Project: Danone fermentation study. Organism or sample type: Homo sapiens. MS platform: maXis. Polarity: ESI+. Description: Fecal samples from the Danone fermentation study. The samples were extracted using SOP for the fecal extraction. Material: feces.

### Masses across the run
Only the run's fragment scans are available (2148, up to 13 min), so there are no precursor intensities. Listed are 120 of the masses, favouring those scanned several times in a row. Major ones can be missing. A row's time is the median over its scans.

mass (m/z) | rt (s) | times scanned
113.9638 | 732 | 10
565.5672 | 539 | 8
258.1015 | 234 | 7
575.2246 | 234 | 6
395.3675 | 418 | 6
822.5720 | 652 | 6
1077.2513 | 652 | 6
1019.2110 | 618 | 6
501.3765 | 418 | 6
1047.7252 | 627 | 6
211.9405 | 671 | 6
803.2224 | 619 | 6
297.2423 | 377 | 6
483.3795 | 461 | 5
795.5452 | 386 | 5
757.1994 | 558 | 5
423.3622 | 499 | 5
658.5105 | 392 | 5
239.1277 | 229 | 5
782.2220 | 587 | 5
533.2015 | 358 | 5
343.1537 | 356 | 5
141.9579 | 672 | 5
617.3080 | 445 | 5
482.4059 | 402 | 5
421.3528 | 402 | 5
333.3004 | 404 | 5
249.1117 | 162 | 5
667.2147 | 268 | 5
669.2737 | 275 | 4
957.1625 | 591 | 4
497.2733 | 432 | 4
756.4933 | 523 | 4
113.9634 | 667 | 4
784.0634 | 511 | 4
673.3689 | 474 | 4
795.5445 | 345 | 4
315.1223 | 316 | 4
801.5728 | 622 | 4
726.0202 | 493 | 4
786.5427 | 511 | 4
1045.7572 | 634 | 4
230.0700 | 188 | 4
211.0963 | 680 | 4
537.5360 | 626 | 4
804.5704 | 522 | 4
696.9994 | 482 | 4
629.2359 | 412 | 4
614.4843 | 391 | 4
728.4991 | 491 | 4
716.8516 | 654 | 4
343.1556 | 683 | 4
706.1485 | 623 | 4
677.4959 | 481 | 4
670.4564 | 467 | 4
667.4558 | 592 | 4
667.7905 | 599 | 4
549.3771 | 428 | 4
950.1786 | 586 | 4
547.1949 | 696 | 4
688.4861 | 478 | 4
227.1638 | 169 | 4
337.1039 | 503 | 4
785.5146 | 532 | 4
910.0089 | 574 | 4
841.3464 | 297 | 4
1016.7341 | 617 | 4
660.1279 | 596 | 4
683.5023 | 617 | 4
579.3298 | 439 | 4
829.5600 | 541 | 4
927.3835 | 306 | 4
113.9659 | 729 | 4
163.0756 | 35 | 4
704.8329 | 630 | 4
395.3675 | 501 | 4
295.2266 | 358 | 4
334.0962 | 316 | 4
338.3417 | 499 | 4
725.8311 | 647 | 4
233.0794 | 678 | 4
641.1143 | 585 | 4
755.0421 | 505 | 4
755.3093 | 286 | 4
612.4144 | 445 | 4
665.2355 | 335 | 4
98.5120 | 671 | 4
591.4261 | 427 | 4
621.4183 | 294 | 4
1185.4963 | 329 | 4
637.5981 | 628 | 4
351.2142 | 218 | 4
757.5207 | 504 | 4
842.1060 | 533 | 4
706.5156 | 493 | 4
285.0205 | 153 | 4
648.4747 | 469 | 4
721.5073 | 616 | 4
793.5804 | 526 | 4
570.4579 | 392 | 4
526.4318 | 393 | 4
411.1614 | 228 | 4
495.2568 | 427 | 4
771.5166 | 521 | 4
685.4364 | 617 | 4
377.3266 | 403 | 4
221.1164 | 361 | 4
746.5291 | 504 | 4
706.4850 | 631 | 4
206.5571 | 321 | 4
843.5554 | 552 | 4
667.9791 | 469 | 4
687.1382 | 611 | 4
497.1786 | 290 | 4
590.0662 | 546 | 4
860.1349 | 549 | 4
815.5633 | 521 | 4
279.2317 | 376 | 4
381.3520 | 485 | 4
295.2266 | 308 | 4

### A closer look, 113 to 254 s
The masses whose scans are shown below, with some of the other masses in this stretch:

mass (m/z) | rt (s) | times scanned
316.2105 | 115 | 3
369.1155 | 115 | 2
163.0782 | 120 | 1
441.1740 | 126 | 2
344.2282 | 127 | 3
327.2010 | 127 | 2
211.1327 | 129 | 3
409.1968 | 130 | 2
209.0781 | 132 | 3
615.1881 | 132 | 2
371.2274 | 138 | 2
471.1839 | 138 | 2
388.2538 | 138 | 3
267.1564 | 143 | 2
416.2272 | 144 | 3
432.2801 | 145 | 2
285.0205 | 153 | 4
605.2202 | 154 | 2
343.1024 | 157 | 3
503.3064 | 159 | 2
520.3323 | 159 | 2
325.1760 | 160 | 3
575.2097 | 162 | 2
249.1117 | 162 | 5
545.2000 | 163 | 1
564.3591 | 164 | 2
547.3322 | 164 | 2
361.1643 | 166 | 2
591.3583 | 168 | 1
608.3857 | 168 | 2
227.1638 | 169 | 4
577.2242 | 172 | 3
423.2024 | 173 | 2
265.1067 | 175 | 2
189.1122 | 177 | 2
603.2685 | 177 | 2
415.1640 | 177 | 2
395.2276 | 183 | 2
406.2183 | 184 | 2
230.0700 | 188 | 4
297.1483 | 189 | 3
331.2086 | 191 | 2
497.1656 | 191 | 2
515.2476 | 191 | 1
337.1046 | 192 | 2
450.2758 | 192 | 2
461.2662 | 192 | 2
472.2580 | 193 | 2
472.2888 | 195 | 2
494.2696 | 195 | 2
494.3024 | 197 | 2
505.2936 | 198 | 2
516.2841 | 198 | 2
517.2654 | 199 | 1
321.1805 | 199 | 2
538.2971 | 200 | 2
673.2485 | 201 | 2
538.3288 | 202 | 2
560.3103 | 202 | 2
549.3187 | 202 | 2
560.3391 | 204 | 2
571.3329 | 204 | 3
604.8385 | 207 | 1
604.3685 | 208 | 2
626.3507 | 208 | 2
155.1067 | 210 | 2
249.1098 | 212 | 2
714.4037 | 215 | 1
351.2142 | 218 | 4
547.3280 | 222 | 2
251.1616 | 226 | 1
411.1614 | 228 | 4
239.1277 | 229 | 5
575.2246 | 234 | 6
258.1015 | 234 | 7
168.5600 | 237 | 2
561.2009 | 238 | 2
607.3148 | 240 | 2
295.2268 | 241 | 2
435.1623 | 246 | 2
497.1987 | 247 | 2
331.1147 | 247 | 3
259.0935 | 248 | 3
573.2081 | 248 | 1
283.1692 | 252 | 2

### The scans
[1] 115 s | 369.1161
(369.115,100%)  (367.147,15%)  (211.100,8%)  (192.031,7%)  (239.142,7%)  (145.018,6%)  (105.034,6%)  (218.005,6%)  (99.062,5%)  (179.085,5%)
Composition C15H22NaO9+; not identified further. This ion alone may not settle the call.

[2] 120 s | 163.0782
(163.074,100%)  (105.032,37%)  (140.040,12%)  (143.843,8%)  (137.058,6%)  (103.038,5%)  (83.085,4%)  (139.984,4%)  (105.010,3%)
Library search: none. No confident formula. Fragments with one fitting formula: 83.085 C6H11+.

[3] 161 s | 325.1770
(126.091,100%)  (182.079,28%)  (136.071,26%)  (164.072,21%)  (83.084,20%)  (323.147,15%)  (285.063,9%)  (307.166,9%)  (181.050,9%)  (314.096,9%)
Best ion formula, uncertain: C16H25N2O5+. A better scan would help confirm this.

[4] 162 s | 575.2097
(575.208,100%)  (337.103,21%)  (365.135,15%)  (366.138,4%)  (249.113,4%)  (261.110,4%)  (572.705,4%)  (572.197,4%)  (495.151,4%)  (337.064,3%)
C27H36NaO12+; most likely C27H36O12 as [M+Na]+. No structure assigned. (p = 0.71).
Possible structures for C27H36O12 [M+Na]+ (probability):
  Lyoniside, COc1cc(C2c3c(cc(OC)c(O)c3OC)CC(CO)C2COC2OCC(O)C(O)C2O)cc(OC)c1O, p=0.31
  COc1cc(C2c3c(cc(OC)c(OC4OCC(O)C(O)C4O)c3OC)CC(CO)C2CO)cc(OC)c1O, p=0.04
  not listed, p=0.65
Peak formulas, by exact mass:
  575.208 = C27H36NaO12+ (precursor)
  495.151 = C23H27O12+ (loss of C4H9Na)
  365.135 = C20H22NaO5+
  337.103 = C18H18NaO5+
  261.110 = C13H18NaO4+
  249.113 = C14H17O4+

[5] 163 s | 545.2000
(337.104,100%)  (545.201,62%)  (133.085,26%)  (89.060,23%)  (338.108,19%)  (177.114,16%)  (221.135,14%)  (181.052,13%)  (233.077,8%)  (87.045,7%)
Best ion formula, uncertain: C26H34NaO11+. This ion alone may not settle the call. (p = 0.56).
Peak formulas, by exact mass:
  545.201 = C26H34NaO11+ (precursor)
  337.104 = C18H18NaO5+
  233.077 = C11H14NaO4+
  133.085 = C6H13O3+
  89.060 = C4H9O2+

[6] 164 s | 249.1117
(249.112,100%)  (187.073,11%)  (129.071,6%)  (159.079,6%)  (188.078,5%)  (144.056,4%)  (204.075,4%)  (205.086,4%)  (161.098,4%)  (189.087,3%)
Best ion formula, uncertain: C14H17O4+.

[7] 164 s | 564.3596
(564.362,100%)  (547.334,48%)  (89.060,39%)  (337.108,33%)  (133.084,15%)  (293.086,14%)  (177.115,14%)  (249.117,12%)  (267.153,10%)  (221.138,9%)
Composition C24H54NO13+; not identified further. A better scan would help confirm this.

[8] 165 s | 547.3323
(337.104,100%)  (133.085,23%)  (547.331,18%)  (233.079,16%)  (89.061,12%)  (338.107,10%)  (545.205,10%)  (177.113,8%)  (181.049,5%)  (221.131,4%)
Composition C24H51O13+; not identified further. A better scan would help confirm this. Some main peaks are unassigned, so the spectrum may be mixed.

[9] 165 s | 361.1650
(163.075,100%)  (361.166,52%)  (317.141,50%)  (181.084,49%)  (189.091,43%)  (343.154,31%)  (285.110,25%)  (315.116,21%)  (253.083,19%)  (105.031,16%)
Composition C20H25O6+; not identified further. A better scan would help confirm this.

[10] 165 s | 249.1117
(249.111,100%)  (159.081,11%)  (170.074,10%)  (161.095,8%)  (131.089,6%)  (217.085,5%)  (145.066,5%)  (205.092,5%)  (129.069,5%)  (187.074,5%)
Best ion formula, uncertain: C14H17O4+.

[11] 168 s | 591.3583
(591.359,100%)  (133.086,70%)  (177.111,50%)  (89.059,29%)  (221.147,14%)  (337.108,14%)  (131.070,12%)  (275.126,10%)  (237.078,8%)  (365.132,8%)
Likely HO-PEG13-OH, OCCOCCOCCOCCOCCOCCOCCOCCOCCOCCOCCOCCOCCO (C26H54O14, [M+H]+). (p = 0.83).
Possible structures for C26H54O14 [M+H]+ (probability):
  HO-PEG13-OH, OCCOCCOCCOCCOCCOCCOCCOCCOCCOCCOCCOCCOCCO, p=0.83
  not listed, p=0.17
Peak formulas, by exact mass:
  591.359 = C26H55O14+ (precursor)
  177.111 = C8H17O4+ (piece *CCOCCOCCOCCO)
  133.086 = C6H13O3+ (piece *CCOCCOCCO)
  131.070 = C6H11O3+
  89.059 = C4H9O2+ (piece *CCOCCO)

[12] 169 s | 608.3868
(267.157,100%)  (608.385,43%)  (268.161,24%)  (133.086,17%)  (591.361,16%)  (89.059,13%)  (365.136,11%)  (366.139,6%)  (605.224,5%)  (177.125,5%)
Comes out with scan 11, and the two masses fit one molecule, C26H54O14, as [M+H]+ there and [M+NH4]+ here. Tentatively HO-PEG13-OH, OCCOCCOCCOCCOCCOCCOCCOCCOCCOCCOCCOCCOCCO (C26H54O14, [M+NH4]+). A better scan would help confirm this. (p = 0.58).
Possible structures for C26H54O14 [M+NH4]+ (probability):
  HO-PEG13-OH, OCCOCCOCCOCCOCCOCCOCCOCCOCCOCCOCCOCCOCCO, p=0.58
  not listed, p=0.42
Peak formulas, by exact mass:
  608.385 = C26H58NO14+ (precursor)
  591.361 = C26H55O14+ (loss of NH3)
  267.157 = C15H23O4+
  133.086 = C6H13O3+
  89.059 = C4H9O2+

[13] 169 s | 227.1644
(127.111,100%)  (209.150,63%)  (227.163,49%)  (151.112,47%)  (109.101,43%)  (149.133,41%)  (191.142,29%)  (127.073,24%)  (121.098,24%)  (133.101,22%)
C13H23O3+; most likely C13H22O3 as [M+H]+. No structure assigned. (p = 0.86).
Possible structures for C13H22O3 [M+H]+ (probability):
  6,6-dimethyl-2,5,10-undecanetrione, CC(=O)CCCC(C)(C)C(=O)CCC(C)=O, p=0.19
  not listed, p=0.81
Peak formulas, by exact mass:
  227.163 = C13H23O3+ (precursor)
  191.142 = C13H19O+ (loss of 2 H2O)
  151.112 = C10H15O+ (loss of C3H8O2)
  149.133 = C11H17+ (loss of C2H6O3)
  133.101 = C10H13+
  127.111 = C8H15O+
  109.101 = C8H13+

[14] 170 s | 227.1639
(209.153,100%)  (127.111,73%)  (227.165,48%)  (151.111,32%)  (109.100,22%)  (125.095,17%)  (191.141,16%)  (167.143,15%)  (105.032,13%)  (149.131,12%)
C13H23O3+; most likely C13H22O3 as [M+H]+. No structure assigned. (p = 0.86).
Possible structures for C13H22O3 [M+H]+ (probability):
  6,6-dimethyl-2,5,10-undecanetrione, CC(=O)CCCC(C)(C)C(=O)CCC(C)=O, p=0.19
  not listed, p=0.81
Peak formulas, by exact mass:
  227.165 = C13H23O3+ (precursor)
  209.153 = C13H21O2+ (loss of H2O)
  167.143 = C11H19O+ (loss of C2H4O2)
  151.111 = C10H15O+ (loss of C3H8O2)
  127.111 = C8H15O+
  105.032 = C7H5O+

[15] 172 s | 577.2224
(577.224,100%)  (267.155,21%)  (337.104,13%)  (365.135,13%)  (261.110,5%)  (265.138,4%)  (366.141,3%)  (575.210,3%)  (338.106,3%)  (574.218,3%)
Best ion formula, uncertain: C27H38NaO12+. A better scan would help confirm this. (p = 0.78).
Peak formulas, by exact mass:
  577.224 = C27H38NaO12+ (precursor)
  365.135 = C20H22NaO5+
  337.104 = C18H18NaO5+
  267.155 = C13H24NaO4+
  261.110 = C13H18NaO4+

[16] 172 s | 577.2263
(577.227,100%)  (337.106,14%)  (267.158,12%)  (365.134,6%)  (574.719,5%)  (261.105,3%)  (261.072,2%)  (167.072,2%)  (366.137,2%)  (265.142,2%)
Best ion formula, uncertain: C27H38NaO12+. A better scan would help confirm this. (p = 0.82).
Peak formulas, by exact mass:
  577.227 = C27H38NaO12+ (precursor)
  365.134 = C20H22NaO5+
  337.106 = C18H18NaO5+
  267.158 = C15H23O4+
  261.072 = C12H14NaO5+

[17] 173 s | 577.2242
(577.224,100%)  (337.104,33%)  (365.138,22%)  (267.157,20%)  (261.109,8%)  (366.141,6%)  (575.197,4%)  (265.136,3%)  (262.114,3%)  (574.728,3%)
Best ion formula, uncertain: C27H38NaO12+. A better scan would help confirm this. (p = 0.82).
Peak formulas, by exact mass:
  577.224 = C27H38NaO12+ (precursor)
  337.104 = C18H18NaO5+
  267.157 = C13H24NaO4+
  261.109 = C13H18NaO4+

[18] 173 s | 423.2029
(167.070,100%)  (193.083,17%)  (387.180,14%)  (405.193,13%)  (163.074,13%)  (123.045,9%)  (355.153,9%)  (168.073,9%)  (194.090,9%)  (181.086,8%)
C22H31O8+; most likely C22H30O8 as [M+H]+. No structure assigned. A better scan would help confirm this. (p = 0.76).
Possible structures for C22H30O8 [M+H]+ (probability):
  5,5'-Dimethoxysecoisolariciresinol, COc1cc(CC(CO)C(CO)Cc2cc(OC)c(O)c(OC)c2)cc(OC)c1O, p=0.30
  COc1cc(O)c(C(O)C(C)C(CO)Cc2cc(O)c(OC)c(OC)c2)cc1OC (in silico), p=0.03
  not listed, p=0.67
Peak formulas, by exact mass:
  405.193 = C22H29O7+ (loss of H2O)
  387.180 = C22H27O6+ (loss of 2 H2O)
  355.153 = C21H23O5+
  181.086 = C10H13O3+
  167.070 = C9H11O3+

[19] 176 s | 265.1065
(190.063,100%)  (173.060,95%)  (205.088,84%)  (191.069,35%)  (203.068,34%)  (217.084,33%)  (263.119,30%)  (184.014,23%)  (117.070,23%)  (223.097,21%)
Composition C14H17O5+; not identified further.

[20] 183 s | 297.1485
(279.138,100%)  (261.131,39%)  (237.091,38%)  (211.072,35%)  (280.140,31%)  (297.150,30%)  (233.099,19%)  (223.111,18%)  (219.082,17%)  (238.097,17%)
C19H21O3+; most likely C19H20O3 as [M+H]+. No structure assigned. (p = 0.72).
Peak formulas, by exact mass:
  297.150 = C19H21O3+ (precursor)
  279.138 = C19H19O2+ (loss of H2O)
  238.097 = C16H14O2+•
  237.091 = C16H13O2+ (loss of C3H8O)
  223.111 = C16H15O+ (loss of C3H6O2)

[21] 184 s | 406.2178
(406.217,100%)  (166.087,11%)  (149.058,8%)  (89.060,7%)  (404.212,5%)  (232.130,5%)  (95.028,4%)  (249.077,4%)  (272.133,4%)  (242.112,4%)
Best ion formula, uncertain: C20H33NNaO6+. This ion alone may not settle the call.

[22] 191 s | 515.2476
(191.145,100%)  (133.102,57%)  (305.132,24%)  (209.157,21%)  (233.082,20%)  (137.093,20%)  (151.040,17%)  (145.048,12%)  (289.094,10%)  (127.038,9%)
Composition C25H39O11+; not identified further. A better scan would help confirm this.

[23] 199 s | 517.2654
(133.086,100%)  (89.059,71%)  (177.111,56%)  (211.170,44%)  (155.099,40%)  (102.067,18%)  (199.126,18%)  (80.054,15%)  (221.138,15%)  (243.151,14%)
Best ion formula, uncertain: C25H41O11+. (p = 0.74).
Peak formulas, by exact mass:
  221.138 = C10H21O5+
  211.170 = C13H23O2+
  177.111 = C8H17O4+
  133.086 = C6H13O3+
  89.059 = C4H9O2+

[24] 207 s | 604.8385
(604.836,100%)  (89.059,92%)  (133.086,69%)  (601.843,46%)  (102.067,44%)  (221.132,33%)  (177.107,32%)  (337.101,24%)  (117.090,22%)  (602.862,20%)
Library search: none. No confident formula. Fragments with one fitting formula: 133.086 C6H13O3+, 89.059 C4H9O2+. Possible markers: 133.086 (polyethylene glycol unit), 89.059 (polyethylene glycol unit).

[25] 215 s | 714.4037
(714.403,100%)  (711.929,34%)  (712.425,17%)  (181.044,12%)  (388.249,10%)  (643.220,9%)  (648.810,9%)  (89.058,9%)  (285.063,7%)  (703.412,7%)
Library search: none. No confident formula.

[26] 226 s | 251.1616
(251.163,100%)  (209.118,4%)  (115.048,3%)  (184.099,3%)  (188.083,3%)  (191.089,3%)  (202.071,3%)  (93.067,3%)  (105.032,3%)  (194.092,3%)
Best ion formula, uncertain: C13H24NaO3+. A better scan would help confirm this.

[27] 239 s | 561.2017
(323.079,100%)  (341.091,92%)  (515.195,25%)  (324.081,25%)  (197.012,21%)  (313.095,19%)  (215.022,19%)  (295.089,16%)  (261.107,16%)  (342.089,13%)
Best ion formula, uncertain: C29H29F4N2O5+. A better scan would help confirm this. (p = 0.74).
Peak formulas, by exact mass:
  515.195 = C28H27F4N2O3+ (loss of CH2O2)
  342.089 = C20H12F4N+

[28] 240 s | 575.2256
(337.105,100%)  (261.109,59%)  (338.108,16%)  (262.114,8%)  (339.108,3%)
Best ion formula, uncertain: C31H36NaO9+. (p = 0.60).
Peak formulas, by exact mass:
  261.109 = C13H18NaO4+

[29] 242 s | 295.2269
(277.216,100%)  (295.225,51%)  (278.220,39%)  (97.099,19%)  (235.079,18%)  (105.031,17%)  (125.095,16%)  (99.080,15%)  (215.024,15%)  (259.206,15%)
A weak lead: FA 18:3;O, C18H30O3, [M+H]+.

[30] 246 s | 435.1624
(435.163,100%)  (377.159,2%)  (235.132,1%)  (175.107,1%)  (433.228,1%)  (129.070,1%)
Best ion formula, uncertain: C20H28NaO9+. A better scan would help confirm this. (p = 0.79).
Peak formulas, by exact mass:
  435.163 = C20H28NaO9+ (precursor)
  377.159 = C20H25O7+
  235.132 = C14H19O3+
  129.070 = C10H9+

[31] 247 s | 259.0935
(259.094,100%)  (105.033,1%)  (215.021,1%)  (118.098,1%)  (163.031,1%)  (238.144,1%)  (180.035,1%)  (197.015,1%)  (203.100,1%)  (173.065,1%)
Best ion formula, uncertain: C13H16NaO4+. A better scan would help confirm this.

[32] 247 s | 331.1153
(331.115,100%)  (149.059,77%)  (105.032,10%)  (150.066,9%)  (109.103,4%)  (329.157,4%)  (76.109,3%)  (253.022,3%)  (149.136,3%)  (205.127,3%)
Best ion formula, uncertain: C16H20NaO6+. A better scan would help confirm this. (p = 0.81).
Peak formulas, by exact mass:
  331.115 = C16H20NaO6+ (precursor)
  149.059 = C9H9O2+
  105.032 = C5H6NaO+

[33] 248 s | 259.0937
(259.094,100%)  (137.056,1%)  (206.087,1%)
Best ion formula, uncertain: C13H16NaO4+. A better scan would help confirm this.

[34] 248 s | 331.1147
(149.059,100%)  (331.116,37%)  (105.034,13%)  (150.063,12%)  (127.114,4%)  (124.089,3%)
Best ion formula, uncertain: C16H20NaO6+. A better scan would help confirm this. (p = 0.81).
Peak formulas, by exact mass:
  331.116 = C16H20NaO6+ (precursor)
  149.059 = C9H9O2+
  105.034 = C7H5O+

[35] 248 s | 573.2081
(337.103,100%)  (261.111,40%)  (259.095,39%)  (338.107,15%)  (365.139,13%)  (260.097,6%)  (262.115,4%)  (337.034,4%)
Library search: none. Formula candidates: C28H33N2O11+ 0.14.

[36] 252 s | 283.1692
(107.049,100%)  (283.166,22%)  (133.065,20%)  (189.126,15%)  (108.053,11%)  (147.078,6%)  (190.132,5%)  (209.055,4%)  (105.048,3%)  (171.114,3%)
C19H23O2+; most likely C19H22O2 as [M+H]+. No structure assigned. A better scan would help confirm this. (p = 0.73).
Peak formulas, by exact mass:
  283.166 = C19H23O2+ (precursor)
  189.126 = C13H17O+ (loss of C6H6O)
  133.065 = C9H9O+
  107.049 = C7H7O+

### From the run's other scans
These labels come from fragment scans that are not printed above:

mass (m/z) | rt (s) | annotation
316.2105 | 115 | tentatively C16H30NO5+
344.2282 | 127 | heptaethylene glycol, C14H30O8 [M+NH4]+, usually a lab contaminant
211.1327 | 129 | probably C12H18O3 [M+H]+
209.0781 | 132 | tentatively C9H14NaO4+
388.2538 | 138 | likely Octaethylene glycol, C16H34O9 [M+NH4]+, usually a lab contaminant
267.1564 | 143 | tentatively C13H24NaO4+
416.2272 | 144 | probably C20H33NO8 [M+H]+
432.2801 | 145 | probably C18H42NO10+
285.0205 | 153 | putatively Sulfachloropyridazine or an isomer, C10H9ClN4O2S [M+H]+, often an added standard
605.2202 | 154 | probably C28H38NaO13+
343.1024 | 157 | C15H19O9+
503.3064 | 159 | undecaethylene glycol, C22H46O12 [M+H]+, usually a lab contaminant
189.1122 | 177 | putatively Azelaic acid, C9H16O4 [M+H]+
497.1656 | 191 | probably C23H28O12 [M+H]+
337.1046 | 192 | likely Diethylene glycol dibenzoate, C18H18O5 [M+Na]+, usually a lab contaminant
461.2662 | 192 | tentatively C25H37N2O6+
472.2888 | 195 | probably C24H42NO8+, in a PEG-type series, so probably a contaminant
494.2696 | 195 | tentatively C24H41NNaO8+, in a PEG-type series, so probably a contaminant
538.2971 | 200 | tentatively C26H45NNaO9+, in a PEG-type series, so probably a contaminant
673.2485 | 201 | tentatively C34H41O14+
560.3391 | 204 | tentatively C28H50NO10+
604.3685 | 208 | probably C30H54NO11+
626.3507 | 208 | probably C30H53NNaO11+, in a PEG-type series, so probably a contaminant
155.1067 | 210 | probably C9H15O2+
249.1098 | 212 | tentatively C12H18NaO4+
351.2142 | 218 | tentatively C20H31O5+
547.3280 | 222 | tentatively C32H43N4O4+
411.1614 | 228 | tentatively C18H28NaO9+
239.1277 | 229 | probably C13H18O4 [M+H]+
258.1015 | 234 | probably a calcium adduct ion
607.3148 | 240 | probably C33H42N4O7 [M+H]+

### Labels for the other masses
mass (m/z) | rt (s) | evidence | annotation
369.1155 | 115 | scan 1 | probably C15H22NaO9+
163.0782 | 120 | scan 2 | not assigned
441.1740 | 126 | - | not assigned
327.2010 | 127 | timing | probably [M+H]+ of the molecule that gives 344.2282 (heptaethylene glycol), usually a lab contaminant
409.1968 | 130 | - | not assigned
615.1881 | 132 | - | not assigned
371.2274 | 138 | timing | probably [M+H]+ of the molecule that gives 388.2538 (likely Octaethylene glycol), usually a lab contaminant
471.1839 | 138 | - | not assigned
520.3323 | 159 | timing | probably [M+NH4]+ of the molecule that gives 503.3064 (undecaethylene glycol), usually a lab contaminant
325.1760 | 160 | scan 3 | tentatively C16H25N2O5+
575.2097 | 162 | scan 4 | probably C27H36O12 [M+Na]+
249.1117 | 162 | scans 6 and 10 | tentatively C14H17O4+
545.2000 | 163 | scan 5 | tentatively C26H34NaO11+
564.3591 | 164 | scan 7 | probably C24H54NO13+, in a PEG-type series, so probably a contaminant
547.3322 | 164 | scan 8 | probably C24H51O13+ (the spectrum may be mixed), in a PEG-type series, so probably a contaminant
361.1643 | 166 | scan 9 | probably C20H25O6+
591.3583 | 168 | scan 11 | likely HO-PEG13-OH, C26H54O14 [M+H]+, usually a lab contaminant
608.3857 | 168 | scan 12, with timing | probably [M+NH4]+ of the molecule that gives 591.3583 (likely HO-PEG13-OH), usually a lab contaminant
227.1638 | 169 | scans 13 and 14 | probably C13H22O3 [M+H]+
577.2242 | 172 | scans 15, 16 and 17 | tentatively C27H38NaO12+
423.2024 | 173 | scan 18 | probably C22H30O8 [M+H]+
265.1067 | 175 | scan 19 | probably C14H17O5+
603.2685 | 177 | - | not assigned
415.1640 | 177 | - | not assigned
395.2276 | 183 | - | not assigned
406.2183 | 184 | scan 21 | tentatively C20H33NNaO6+
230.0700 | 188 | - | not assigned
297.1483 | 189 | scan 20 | probably C19H20O3 [M+H]+
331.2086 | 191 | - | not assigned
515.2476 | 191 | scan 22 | probably C25H39O11+
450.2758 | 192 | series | likely an ethoxylated polymer, one of a series 44.026 Da apart in neutral mass
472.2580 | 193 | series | likely an ethoxylated polymer, one of a series 44.026 Da apart in neutral mass
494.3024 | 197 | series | likely an ethoxylated polymer, one of a series 44.026 Da apart in neutral mass
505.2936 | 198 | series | likely an ethoxylated polymer, one of a series 44.026 Da apart in neutral mass
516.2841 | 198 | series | likely an ethoxylated polymer, one of a series 44.026 Da apart in neutral mass
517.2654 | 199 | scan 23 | tentatively C25H41O11+
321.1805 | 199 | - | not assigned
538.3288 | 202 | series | likely an ethoxylated polymer, one of a series 44.026 Da apart in neutral mass
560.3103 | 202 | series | likely an ethoxylated polymer, one of a series 44.026 Da apart in neutral mass
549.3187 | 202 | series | likely an ethoxylated polymer, one of a series 44.026 Da apart in neutral mass
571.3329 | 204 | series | likely an ethoxylated polymer, one of a series 44.026 Da apart in neutral mass
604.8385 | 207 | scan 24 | not assigned
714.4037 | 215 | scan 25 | not assigned
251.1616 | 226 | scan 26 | tentatively C13H24NaO3+
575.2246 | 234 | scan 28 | tentatively C31H36NaO9+
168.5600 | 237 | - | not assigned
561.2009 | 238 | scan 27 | tentatively C29H29F4N2O5+
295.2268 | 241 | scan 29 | tentatively FA 18:3;O, C18H30O3 [M+H]+
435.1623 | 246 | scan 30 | tentatively C20H28NaO9+
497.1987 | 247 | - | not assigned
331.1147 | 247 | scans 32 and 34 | tentatively C16H20NaO6+
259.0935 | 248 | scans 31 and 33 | tentatively C13H16NaO4+
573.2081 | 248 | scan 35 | not assigned
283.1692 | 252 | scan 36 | probably C19H22O2 [M+H]+

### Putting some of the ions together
- At 127 s, 2 masses probably come from one molecule, heptaethylene glycol (C14H30O8), usually a lab contaminant: 344.2282 [M+NH4]+ and 327.2010 [M+H]+.
- At 138 s, 2 masses probably come from one molecule, likely Octaethylene glycol (C16H34O9), usually a lab contaminant: 388.2538 [M+NH4]+ and 371.2274 [M+H]+.
- At 159 s, 2 masses probably come from one molecule, undecaethylene glycol (C22H46O12), usually a lab contaminant: 503.3064 [M+H]+ and 520.3323 [M+NH4]+.
- At 168 s, 2 masses probably come from one molecule, likely HO-PEG13-OH (C26H54O14), usually a lab contaminant: 591.3583 [M+H]+ and 608.3857 [M+NH4]+.